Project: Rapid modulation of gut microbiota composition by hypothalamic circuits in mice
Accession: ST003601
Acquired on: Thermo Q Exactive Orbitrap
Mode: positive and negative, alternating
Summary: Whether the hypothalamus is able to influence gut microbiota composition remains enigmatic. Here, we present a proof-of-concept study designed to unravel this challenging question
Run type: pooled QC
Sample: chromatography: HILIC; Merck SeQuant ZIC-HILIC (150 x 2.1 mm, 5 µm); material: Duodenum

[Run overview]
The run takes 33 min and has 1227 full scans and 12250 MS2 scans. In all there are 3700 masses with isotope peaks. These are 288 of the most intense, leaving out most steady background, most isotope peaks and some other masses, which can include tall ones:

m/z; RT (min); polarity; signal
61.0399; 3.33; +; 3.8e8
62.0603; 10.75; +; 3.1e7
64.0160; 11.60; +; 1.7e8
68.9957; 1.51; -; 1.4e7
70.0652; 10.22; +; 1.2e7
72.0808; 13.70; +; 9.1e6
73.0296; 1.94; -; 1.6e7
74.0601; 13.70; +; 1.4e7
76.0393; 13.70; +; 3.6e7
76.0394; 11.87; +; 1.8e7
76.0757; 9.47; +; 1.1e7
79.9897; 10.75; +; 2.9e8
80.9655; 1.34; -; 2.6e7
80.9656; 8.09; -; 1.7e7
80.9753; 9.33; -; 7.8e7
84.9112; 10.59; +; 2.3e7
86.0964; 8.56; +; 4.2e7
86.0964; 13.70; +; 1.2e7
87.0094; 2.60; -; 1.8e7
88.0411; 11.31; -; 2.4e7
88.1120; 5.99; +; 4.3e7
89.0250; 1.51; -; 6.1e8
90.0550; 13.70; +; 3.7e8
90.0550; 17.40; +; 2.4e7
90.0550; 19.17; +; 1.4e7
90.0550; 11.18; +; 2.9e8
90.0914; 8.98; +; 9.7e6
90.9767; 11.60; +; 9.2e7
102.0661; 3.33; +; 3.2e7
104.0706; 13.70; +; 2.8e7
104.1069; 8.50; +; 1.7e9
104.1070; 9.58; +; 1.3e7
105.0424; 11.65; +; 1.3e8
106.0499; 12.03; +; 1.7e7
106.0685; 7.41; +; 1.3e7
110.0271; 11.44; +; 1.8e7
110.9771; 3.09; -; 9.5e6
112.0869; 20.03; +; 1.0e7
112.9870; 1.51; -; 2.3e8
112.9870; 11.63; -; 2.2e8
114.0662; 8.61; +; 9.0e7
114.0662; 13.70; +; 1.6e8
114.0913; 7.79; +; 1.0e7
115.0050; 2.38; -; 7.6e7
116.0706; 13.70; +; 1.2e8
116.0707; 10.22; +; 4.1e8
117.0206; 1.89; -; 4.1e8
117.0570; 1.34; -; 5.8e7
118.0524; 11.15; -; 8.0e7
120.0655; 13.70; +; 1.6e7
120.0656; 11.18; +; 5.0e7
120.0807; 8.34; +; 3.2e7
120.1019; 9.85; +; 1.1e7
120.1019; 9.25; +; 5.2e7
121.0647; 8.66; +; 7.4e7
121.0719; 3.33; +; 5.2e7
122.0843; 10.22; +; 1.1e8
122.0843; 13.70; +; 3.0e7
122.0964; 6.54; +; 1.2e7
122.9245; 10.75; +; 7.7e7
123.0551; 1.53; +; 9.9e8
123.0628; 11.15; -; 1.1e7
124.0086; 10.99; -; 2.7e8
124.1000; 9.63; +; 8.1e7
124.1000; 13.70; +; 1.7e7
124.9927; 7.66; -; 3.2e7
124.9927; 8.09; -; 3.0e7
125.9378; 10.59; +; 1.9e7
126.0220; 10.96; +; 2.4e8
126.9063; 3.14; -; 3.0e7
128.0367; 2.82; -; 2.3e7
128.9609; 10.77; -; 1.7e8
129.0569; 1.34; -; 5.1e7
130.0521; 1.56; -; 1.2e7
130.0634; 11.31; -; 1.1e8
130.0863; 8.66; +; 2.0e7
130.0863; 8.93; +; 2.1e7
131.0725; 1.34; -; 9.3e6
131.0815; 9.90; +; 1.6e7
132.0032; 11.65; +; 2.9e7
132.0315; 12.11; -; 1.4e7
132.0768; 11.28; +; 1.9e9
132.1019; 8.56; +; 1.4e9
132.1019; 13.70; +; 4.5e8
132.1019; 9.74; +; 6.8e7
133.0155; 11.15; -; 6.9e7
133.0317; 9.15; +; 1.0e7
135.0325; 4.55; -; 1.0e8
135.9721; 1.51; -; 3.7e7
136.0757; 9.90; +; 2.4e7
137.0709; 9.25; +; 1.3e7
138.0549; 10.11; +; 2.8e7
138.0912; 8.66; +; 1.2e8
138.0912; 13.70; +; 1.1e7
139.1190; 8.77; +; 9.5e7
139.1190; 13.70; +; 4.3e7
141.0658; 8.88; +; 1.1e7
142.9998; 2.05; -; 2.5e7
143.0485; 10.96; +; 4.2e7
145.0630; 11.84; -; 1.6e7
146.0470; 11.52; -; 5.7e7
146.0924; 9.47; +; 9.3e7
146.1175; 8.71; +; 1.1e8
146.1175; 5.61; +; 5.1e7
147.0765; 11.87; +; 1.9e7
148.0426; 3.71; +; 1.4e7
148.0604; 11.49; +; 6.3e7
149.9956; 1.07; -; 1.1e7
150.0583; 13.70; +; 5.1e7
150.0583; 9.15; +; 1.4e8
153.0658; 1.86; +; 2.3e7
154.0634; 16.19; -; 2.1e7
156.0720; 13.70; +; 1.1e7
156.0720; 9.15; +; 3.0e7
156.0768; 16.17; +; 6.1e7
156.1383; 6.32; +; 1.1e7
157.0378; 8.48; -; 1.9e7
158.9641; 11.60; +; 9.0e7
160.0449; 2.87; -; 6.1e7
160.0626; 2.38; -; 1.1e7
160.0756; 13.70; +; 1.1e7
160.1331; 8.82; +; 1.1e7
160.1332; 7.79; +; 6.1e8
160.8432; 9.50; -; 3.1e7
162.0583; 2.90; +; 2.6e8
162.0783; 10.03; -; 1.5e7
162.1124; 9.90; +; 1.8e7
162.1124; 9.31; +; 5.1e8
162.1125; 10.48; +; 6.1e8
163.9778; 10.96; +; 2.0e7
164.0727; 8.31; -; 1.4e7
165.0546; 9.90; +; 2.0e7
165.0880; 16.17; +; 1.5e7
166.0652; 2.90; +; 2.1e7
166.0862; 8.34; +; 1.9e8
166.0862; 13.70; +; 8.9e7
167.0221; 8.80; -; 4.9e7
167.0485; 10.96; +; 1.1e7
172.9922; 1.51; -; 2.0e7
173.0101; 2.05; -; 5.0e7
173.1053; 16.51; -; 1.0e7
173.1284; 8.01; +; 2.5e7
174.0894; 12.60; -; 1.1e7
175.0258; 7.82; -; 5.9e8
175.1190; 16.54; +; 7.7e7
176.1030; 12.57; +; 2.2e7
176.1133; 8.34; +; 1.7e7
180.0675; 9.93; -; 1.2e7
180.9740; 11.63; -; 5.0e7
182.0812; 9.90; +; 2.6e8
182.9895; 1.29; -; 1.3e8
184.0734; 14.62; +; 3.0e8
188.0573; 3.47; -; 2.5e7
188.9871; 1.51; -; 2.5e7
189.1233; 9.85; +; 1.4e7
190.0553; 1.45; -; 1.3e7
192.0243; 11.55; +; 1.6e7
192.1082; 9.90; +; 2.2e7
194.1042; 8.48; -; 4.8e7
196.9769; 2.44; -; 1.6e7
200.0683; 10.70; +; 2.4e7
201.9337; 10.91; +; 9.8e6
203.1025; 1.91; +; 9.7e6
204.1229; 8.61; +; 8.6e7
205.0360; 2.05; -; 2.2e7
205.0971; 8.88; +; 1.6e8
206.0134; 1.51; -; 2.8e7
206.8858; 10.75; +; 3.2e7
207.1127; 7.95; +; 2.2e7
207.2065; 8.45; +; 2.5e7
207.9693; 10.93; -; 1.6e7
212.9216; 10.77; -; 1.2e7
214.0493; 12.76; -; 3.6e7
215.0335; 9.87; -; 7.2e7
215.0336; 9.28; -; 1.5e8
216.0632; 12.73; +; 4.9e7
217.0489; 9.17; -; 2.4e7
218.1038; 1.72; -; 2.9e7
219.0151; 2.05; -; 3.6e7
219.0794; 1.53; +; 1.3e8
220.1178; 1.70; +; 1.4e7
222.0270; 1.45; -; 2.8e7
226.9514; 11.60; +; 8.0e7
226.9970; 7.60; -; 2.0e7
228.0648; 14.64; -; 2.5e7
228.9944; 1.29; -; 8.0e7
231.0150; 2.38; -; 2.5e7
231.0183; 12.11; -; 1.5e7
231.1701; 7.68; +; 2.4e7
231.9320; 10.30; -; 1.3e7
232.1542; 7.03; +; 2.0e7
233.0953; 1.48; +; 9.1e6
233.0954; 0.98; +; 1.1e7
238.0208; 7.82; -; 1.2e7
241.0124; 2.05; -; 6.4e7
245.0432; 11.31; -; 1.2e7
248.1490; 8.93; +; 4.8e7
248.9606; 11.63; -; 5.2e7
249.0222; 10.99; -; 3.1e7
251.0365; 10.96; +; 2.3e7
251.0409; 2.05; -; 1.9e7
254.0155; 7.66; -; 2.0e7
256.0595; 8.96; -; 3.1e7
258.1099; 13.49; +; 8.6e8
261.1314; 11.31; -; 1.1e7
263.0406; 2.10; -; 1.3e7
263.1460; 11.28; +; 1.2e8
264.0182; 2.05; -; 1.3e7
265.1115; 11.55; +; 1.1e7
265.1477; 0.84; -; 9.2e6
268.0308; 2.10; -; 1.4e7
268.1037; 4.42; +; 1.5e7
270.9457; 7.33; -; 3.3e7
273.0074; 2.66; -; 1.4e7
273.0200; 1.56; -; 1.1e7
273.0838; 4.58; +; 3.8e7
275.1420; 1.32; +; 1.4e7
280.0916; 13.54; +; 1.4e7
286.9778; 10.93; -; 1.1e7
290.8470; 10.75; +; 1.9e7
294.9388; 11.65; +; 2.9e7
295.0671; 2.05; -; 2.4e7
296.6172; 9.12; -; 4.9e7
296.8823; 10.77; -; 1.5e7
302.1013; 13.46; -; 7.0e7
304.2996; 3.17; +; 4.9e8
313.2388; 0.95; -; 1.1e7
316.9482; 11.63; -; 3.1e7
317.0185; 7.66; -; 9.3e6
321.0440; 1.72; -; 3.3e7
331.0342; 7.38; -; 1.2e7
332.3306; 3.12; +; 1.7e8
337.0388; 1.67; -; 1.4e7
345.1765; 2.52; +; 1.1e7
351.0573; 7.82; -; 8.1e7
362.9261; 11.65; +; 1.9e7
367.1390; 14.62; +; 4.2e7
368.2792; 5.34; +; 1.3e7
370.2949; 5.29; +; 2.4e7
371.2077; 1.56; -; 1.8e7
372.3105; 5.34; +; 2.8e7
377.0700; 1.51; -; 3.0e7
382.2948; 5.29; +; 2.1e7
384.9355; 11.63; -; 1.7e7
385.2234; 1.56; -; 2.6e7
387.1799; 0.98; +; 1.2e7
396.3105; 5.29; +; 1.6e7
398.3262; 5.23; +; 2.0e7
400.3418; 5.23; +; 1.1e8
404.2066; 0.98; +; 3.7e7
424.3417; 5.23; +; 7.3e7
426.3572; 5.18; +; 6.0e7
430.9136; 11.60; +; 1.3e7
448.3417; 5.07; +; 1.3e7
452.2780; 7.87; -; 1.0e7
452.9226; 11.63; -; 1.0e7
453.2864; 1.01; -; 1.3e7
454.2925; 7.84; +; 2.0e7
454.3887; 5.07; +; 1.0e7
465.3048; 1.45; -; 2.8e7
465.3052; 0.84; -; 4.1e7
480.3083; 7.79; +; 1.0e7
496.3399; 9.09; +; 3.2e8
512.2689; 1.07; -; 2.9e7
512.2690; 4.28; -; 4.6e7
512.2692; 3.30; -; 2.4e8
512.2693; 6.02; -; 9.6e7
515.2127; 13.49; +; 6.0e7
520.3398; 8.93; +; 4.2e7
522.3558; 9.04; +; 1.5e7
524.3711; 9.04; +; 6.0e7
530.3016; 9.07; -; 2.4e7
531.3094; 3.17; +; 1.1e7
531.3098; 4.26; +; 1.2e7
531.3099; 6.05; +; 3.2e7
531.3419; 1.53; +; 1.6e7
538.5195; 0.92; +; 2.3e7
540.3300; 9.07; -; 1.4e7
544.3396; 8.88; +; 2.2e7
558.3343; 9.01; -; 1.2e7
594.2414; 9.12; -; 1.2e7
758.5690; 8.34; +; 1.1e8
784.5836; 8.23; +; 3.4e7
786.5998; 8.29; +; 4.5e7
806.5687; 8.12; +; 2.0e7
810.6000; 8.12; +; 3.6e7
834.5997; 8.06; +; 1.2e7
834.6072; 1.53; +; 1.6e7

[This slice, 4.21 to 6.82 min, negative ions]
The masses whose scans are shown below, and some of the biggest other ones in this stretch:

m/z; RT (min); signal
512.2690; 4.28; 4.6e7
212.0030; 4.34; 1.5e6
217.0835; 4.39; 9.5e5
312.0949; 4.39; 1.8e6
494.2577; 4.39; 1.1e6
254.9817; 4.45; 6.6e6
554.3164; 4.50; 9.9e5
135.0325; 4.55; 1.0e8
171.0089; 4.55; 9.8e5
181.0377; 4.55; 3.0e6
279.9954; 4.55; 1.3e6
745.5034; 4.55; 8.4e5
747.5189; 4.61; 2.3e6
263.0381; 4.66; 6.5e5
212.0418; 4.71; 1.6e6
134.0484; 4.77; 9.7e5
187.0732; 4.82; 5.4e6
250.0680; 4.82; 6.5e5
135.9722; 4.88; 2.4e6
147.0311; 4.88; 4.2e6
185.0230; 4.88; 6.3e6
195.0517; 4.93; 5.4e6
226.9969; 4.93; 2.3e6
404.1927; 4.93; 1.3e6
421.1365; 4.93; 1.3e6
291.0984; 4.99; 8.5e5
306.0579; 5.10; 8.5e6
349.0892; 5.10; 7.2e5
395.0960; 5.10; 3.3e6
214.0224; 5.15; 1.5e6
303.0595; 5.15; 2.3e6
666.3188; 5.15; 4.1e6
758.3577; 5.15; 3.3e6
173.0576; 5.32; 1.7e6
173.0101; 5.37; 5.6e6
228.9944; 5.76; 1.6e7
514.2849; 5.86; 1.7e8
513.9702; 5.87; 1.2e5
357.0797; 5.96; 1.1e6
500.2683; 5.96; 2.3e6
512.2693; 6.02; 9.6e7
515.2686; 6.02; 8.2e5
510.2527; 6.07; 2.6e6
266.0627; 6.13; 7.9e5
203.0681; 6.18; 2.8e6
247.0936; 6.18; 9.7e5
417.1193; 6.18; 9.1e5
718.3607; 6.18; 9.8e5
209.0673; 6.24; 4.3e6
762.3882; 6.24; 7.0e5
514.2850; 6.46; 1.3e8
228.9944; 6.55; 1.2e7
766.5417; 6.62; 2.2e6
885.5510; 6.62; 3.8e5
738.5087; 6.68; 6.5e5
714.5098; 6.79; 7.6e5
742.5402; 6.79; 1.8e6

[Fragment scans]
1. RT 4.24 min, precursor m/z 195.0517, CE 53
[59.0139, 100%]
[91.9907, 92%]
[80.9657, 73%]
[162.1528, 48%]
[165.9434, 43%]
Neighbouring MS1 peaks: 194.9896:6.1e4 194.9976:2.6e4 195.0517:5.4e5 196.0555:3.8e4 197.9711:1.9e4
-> Best ion formula, uncertain: C6H11O7-. A better scan would help confirm this. Estimated probability 0.79.
Peak assignments: 59.0139 C2H3O2- (C4H8O5 lost)

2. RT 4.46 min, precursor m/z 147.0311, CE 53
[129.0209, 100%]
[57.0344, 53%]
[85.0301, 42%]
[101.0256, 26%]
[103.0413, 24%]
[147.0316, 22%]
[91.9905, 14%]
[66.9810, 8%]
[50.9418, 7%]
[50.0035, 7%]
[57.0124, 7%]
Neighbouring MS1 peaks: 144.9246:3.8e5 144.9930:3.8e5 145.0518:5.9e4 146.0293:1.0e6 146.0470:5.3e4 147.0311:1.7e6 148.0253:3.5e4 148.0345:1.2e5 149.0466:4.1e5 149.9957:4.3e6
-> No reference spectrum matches. No confident formula. Precursor loses H2O to 129.0209, CO2 to 103.0413, CH2O2 to 101.0256. Small ions: 57.0344 C3H5O-.

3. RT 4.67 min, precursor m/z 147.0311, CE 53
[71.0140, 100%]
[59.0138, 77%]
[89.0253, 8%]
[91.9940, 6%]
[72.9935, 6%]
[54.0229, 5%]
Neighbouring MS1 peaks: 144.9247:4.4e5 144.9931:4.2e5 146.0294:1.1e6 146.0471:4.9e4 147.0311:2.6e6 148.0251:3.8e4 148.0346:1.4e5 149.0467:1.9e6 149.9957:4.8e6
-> Best ion formula, uncertain: C5H7O5-. Estimated probability 0.81.
Peak assignments: 59.0138 C2H3O2- (C3H4O3 lost) | 71.0140 C3H3O2- (C2H4O3 lost) | 72.9935 C2HO3- (C3H6O2 lost) | 89.0253 C3H5O3- (C2H2O2 lost)

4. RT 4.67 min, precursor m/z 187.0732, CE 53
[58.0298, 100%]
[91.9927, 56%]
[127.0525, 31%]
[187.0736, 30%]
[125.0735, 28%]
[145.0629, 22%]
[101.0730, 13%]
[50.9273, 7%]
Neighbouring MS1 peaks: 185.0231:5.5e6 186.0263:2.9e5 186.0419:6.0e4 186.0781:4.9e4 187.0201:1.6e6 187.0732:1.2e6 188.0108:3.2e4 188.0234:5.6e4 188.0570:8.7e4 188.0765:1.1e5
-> Best ion formula, uncertain: C7H11N2O4-. Estimated probability 0.88. Class: Carboxylic acids and derivatives. The spectrum may be mixed.
Peak assignments: 58.0298 C2H4NO- (C5H7NO3 lost) | 101.0730 C4H9N2O- (C3H2O3 lost) | 145.0629 C5H9N2O3- (C2H2O lost) | 187.0736 C7H11N2O4- (precursor)

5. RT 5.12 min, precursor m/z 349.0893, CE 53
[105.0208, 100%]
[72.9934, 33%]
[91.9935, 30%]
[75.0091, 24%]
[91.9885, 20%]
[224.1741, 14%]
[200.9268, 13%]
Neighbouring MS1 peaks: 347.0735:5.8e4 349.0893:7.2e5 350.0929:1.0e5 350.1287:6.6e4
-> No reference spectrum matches. No confident formula. Small ions: 75.0091 C2H3O3-, 72.9934 C2HO3-.

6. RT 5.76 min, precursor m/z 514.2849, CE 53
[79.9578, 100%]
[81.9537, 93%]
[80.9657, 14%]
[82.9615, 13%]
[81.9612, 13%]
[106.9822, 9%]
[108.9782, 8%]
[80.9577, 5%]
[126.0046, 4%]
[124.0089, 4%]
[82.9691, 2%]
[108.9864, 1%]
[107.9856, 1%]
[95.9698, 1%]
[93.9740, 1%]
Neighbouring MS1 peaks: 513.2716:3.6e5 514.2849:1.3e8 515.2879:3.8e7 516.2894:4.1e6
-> [M-H]- of C26H45NO7S; probably Taurocholic acid, CC(CCC(=O)NCCS(=O)(=O)O)C1CCC2C3C(O)CC4CC(O)CCC4(C)C3CC(O)C12C or a near isomer. Some main peaks are unassigned, so the spectrum may be mixed.

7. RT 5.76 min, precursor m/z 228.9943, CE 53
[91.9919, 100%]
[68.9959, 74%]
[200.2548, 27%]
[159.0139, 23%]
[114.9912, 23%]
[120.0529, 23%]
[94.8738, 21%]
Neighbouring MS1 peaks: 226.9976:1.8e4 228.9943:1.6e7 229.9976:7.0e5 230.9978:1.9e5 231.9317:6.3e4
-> The ion is C4H3F6O4-. Estimated probability 0.97. Class: Organooxygen compounds. A better scan would help confirm this.
Peak assignments: 68.9959 CF3- (C3H3F3O4 lost)

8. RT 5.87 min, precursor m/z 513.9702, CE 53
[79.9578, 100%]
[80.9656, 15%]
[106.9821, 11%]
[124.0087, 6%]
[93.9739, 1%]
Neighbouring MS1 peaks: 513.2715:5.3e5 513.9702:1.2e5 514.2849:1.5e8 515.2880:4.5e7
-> Reads as inorganic or metal-containing ion. Estimated probability 0.80. The spectrum may be mixed.

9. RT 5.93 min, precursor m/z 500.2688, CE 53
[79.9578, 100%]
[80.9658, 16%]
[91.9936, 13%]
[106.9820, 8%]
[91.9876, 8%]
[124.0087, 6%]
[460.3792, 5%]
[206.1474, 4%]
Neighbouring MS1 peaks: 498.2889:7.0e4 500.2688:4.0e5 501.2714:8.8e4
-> [M-H]- of C25H43NO7S; probably CC(CC(=O)NCCS(=O)(=O)O)C1CCC2C3C(O)CC4CC(O)CCC4(C)C3CC(O)C12C or a near isomer. Estimated probability 0.83. Class: Steroids and steroid derivatives.
Peak assignments: 80.9658 HO3S-
Ranked candidates for C25H43NO7S [M-H]-: CC(CC(=O)NCCS(=O)(=O)O)C1CCC2C3C(O)CC4CC(O)CCC4(C)C3CC(O)C12C (0.16) | CC(CC(=O)NCCS(=O)(=O)O)C1CCC2C3C(O)C(O)C4CC(O)CCC4(C)C3CCC12C (in silico) (0.04) | CC12CCC(O)CC1CC(O)C1C2CC(O)C2(C)C(CCCC(=O)NCCS(=O)(=O)O)CCC12 (0.03) | something else (0.77)

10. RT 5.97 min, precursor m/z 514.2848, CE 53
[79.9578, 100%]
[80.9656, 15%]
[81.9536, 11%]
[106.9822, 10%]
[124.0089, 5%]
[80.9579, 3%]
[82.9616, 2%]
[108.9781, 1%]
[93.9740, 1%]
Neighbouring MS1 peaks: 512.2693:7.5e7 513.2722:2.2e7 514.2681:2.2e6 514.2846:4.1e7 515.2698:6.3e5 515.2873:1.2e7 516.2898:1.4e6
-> Likely formula C26H45NO7S ([M-H]-, ion C26H44NO7S-). Estimated probability 0.83. Class: Steroids and steroid derivatives.
Peak assignments: 80.9656 HO3S-
Ranked candidates for C26H45NO7S [M-H]-: taurohyocholic acid, CC(CCC(=O)NCCS(=O)(=O)O)C1CCC2C3C(O)C(O)C4CC(O)CCC4(C)C3CCC12C (0.07) | Taurocholic acid, CC(CCC(=O)NCCS(=O)(=O)O)C1CCC2C3C(O)CC4CC(O)CCC4(C)C3CC(O)C12C (0.06) | CC(CCC(=O)NCCS(=O)(=O)O)C1CCC2C3(O)CCC4CC(O)CCC4(C)C3CC(O)C12C (0.04) | something else (0.83)

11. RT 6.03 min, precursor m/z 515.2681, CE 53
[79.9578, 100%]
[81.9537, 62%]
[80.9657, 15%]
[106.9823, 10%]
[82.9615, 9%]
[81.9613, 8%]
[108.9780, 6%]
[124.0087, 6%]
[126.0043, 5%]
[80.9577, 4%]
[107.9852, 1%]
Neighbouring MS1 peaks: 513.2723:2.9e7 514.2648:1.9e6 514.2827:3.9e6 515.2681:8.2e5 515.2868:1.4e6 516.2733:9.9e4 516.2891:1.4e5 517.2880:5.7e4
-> Best ion formula, uncertain: C26H43O8S-. Estimated probability 0.79. Class: Steroids and steroid derivatives. The spectrum may be mixed.
Peak assignments: 80.9657 HO3S-
Ranked candidates for C26H44O8S [M-H]-: CC(CCC(=O)OCCS(=O)(=O)O)C1CCC2C3C(O)CC4CC(O)CCC4(C)C3CC(O)C12C (0.22) | CC(CCC(=O)OCCS(=O)(=O)O)C1CCC2C3C(O)C(O)C4CC(O)CCC4(C)C3CCC12C (in silico) (0.03) | something else (0.75)

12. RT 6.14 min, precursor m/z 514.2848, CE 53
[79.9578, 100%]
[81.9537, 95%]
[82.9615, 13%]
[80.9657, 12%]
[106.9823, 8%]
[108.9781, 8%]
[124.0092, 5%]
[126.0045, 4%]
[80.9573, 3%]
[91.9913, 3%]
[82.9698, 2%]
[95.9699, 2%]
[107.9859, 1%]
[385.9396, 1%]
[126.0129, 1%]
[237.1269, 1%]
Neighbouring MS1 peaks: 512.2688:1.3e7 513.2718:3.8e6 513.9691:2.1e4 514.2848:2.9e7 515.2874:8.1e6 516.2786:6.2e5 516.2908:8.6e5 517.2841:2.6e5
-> Likely formula C26H45NO7S ([M-H]-, ion C26H44NO7S-). Estimated probability 0.85. Class: Steroids and steroid derivatives.
Peak assignments: 80.9657 HO3S-
Ranked candidates for C26H45NO7S [M-H]-: taurohyocholic acid, CC(CCC(=O)NCCS(=O)(=O)O)C1CCC2C3C(O)C(O)C4CC(O)CCC4(C)C3CCC12C (0.07) | Taurocholic acid, CC(CCC(=O)NCCS(=O)(=O)O)C1CCC2C3C(O)CC4CC(O)CCC4(C)C3CC(O)C12C (0.06) | CC(CCC(=O)NCCS(=O)(=O)O)C1CCC2C3(O)CCC4CC(O)CCC4(C)C3CC(O)C12C (0.04) | something else (0.83)

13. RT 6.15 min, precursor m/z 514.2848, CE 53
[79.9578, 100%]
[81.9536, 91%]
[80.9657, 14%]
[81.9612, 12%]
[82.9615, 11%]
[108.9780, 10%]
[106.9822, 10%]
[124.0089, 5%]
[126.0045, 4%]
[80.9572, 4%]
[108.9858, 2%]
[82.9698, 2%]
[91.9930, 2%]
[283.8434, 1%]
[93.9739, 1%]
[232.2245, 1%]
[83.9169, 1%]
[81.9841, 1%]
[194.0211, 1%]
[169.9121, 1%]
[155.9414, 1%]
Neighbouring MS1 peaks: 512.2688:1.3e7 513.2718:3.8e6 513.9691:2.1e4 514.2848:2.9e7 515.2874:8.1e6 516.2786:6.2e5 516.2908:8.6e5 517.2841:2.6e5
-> Likely formula C26H45NO7S ([M-H]-, ion C26H44NO7S-). Estimated probability 0.85. Class: Steroids and steroid derivatives.
Peak assignments: 80.9657 HO3S- | 126.0045 CH4NO6-
Ranked candidates for C26H45NO7S [M-H]-: taurohyocholic acid, CC(CCC(=O)NCCS(=O)(=O)O)C1CCC2C3C(O)C(O)C4CC(O)CCC4(C)C3CCC12C (0.07) | Taurocholic acid, CC(CCC(=O)NCCS(=O)(=O)O)C1CCC2C3C(O)CC4CC(O)CCC4(C)C3CC(O)C12C (0.06) | CC(CCC(=O)NCCS(=O)(=O)O)C1CCC2C3(O)CCC4CC(O)CCC4(C)C3CC(O)C12C (0.04) | something else (0.83)

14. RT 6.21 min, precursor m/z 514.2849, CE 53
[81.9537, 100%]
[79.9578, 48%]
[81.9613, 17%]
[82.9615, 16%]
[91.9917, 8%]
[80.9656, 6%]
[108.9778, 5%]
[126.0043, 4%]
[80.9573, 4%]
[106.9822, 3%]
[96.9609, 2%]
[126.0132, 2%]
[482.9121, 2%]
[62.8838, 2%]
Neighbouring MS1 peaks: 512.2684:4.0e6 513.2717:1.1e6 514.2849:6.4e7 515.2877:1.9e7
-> Best ion formula, uncertain: C26H44NO7S-. Some main peaks are unassigned, so the spectrum may be mixed.

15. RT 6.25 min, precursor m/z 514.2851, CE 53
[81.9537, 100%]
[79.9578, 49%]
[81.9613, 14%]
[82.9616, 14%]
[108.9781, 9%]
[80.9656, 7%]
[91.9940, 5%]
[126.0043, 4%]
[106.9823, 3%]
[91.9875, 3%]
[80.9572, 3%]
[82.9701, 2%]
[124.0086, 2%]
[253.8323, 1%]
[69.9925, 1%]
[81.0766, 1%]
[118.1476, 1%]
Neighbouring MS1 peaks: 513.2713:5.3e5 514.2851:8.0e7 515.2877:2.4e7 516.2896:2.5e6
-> Best ion formula, uncertain: C26H44NO7S-. Some main peaks are unassigned, so the spectrum may be mixed.

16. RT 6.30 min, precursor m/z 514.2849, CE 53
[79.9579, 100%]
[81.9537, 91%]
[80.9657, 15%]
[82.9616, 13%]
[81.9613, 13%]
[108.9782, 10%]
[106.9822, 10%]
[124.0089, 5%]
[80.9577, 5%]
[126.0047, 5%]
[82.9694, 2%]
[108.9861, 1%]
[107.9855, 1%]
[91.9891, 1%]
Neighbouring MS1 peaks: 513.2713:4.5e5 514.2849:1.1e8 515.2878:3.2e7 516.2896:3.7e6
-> Likely formula C26H45NO7S ([M-H]-, ion C26H44NO7S-). Estimated probability 0.85. Class: Steroids and steroid derivatives.
Peak assignments: 80.9657 HO3S- | 126.0047 CH4NO6-
Ranked candidates for C26H45NO7S [M-H]-: taurohyocholic acid, CC(CCC(=O)NCCS(=O)(=O)O)C1CCC2C3C(O)C(O)C4CC(O)CCC4(C)C3CCC12C (0.07) | Taurocholic acid, CC(CCC(=O)NCCS(=O)(=O)O)C1CCC2C3C(O)CC4CC(O)CCC4(C)C3CC(O)C12C (0.06) | CC(CCC(=O)NCCS(=O)(=O)O)C1CCC2C3(O)CCC4CC(O)CCC4(C)C3CC(O)C12C (0.04) | something else (0.83)

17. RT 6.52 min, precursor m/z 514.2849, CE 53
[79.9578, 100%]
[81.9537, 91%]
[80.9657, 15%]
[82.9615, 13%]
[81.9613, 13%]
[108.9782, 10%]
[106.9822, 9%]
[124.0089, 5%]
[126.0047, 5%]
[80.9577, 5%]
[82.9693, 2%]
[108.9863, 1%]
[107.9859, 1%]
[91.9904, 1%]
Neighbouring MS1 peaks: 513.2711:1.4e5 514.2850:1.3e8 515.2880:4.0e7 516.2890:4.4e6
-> [M-H]- of C26H45NO7S; probably Taurocholic acid, CC(CCC(=O)NCCS(=O)(=O)O)C1CCC2C3C(O)CC4CC(O)CCC4(C)C3CC(O)C12C or a near isomer. Some main peaks are unassigned, so the spectrum may be mixed.

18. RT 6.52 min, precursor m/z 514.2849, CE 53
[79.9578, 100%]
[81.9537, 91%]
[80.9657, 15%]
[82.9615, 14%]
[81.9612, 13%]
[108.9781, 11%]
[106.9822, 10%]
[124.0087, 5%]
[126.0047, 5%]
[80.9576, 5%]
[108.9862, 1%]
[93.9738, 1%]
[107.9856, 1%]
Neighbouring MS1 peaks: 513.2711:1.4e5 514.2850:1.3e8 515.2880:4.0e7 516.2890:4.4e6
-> Likely formula C26H45NO7S ([M-H]-, ion C26H44NO7S-). Estimated probability 0.85. Class: Steroids and steroid derivatives.
Peak assignments: 80.9657 HO3S- | 126.0047 CH4NO6-
Ranked candidates for C26H45NO7S [M-H]-: taurohyocholic acid, CC(CCC(=O)NCCS(=O)(=O)O)C1CCC2C3C(O)C(O)C4CC(O)CCC4(C)C3CCC12C (0.07) | Taurocholic acid, CC(CCC(=O)NCCS(=O)(=O)O)C1CCC2C3C(O)CC4CC(O)CCC4(C)C3CC(O)C12C (0.06) | CC(CCC(=O)NCCS(=O)(=O)O)C1CCC2C3(O)CCC4CC(O)CCC4(C)C3CC(O)C12C (0.04) | something else (0.83)

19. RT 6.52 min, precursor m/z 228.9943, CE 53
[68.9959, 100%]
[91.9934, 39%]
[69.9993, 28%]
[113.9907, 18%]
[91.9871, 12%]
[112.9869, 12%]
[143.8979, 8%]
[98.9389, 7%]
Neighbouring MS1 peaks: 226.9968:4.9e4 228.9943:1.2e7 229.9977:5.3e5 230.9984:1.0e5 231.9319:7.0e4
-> The ion is C4H3F6O4-. A better scan would help confirm this.

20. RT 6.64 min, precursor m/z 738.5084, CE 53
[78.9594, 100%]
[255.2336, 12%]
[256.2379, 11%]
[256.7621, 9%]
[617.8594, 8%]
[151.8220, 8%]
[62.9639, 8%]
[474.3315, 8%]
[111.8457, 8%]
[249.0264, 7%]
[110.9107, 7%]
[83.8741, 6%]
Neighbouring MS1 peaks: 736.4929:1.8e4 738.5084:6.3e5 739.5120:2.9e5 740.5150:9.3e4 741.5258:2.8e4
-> Best ion formula, uncertain: C41H73NO8P-. Estimated probability 0.65.
Peak assignments: 78.9594 O3P- | 255.2336 C16H31O2-

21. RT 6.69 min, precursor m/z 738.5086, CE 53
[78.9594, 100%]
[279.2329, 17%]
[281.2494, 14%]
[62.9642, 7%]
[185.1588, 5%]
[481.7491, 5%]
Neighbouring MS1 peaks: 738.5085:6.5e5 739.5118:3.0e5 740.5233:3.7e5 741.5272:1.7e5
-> Best ion formula, uncertain: C41H73NO8P-. A better scan would help confirm this. Estimated probability 0.81.
Peak assignments: 78.9594 O3P- | 279.2329 C18H31O2- | 281.2494 C18H33O2-

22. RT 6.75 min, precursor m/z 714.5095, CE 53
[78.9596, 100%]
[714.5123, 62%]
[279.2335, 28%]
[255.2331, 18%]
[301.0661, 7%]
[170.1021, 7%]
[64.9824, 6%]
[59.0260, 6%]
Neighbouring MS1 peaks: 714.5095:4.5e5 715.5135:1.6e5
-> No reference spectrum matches. Candidate ion formulas, none certain: C39H73NO8P-, score 0.42.

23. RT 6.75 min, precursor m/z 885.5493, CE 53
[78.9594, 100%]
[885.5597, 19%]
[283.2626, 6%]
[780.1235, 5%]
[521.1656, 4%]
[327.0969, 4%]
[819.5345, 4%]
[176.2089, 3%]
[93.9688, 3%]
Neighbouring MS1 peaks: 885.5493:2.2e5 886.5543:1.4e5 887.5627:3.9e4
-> Best ion formula, uncertain: C47H82O13P-. Estimated probability 0.55.
Peak assignments: 78.9594 O3P- | 885.5597 C47H82O13P- (precursor)

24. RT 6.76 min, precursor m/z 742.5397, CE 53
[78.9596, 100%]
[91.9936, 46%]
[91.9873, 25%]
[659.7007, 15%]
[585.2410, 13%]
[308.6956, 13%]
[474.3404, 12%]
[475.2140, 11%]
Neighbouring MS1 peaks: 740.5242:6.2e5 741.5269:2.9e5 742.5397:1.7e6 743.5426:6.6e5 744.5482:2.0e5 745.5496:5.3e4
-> Best ion formula, uncertain: C41H77NO8P-. A better scan would help confirm this. Some main peaks are unassigned, so the spectrum may be mixed.

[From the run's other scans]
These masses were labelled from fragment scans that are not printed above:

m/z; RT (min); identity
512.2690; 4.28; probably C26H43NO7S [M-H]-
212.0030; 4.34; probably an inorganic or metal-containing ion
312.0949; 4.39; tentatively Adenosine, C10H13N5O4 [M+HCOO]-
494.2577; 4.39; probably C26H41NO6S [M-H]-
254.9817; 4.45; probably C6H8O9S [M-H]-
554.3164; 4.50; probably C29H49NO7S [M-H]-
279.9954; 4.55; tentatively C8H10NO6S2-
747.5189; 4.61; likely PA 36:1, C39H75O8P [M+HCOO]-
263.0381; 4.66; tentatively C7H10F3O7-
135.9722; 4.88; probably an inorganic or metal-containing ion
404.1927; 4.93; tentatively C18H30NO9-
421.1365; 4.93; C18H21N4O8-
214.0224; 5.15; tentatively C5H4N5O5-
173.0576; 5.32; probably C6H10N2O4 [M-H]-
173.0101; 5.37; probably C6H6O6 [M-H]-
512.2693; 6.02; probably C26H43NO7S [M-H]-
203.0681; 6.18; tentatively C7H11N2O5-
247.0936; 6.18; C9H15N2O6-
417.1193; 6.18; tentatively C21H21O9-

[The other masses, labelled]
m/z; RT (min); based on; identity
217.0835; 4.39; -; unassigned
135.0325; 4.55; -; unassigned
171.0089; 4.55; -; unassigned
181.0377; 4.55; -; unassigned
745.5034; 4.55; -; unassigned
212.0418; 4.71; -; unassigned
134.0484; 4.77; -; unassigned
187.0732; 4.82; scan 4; tentatively C7H11N2O4- (the spectrum may be mixed)
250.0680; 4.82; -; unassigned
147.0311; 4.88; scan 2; unassigned
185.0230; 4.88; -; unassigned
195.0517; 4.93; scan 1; tentatively C6H11O7-
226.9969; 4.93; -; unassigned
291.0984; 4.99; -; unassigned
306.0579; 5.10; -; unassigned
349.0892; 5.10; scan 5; unassigned
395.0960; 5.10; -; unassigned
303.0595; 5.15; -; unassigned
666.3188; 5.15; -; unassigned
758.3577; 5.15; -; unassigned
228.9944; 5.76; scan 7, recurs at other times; probably C4H3F6O4- (perhaps background, or a peak's tail)
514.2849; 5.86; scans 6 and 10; likely Taurocholic acid or an isomer, C26H45NO7S [M-H]- (the spectrum may be mixed)
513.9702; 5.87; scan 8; probably an inorganic or metal-containing ion
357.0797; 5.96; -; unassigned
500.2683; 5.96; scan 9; likely CC(CC(=O)NCCS(=O)(=O)O)C1CCC2C3C(O)CC4CC(O)CCC4(C)C3CC(O)C12C or an isomer, C25H43NO7S [M-H]-
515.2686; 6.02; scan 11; tentatively C26H43O8S- (the spectrum may be mixed)
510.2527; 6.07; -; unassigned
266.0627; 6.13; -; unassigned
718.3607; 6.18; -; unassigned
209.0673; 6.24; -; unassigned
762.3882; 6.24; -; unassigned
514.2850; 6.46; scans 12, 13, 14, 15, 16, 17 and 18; likely Taurocholic acid or an isomer, C26H45NO7S [M-H]- (the spectrum may be mixed)
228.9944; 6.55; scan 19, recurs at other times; probably C4H3F6O4- (perhaps background, or a peak's tail)
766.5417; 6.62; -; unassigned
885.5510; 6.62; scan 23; tentatively C47H82O13P-
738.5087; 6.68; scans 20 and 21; tentatively C41H73NO8P-
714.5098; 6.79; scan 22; unassigned
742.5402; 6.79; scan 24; tentatively C41H77NO8P- (the spectrum may be mixed)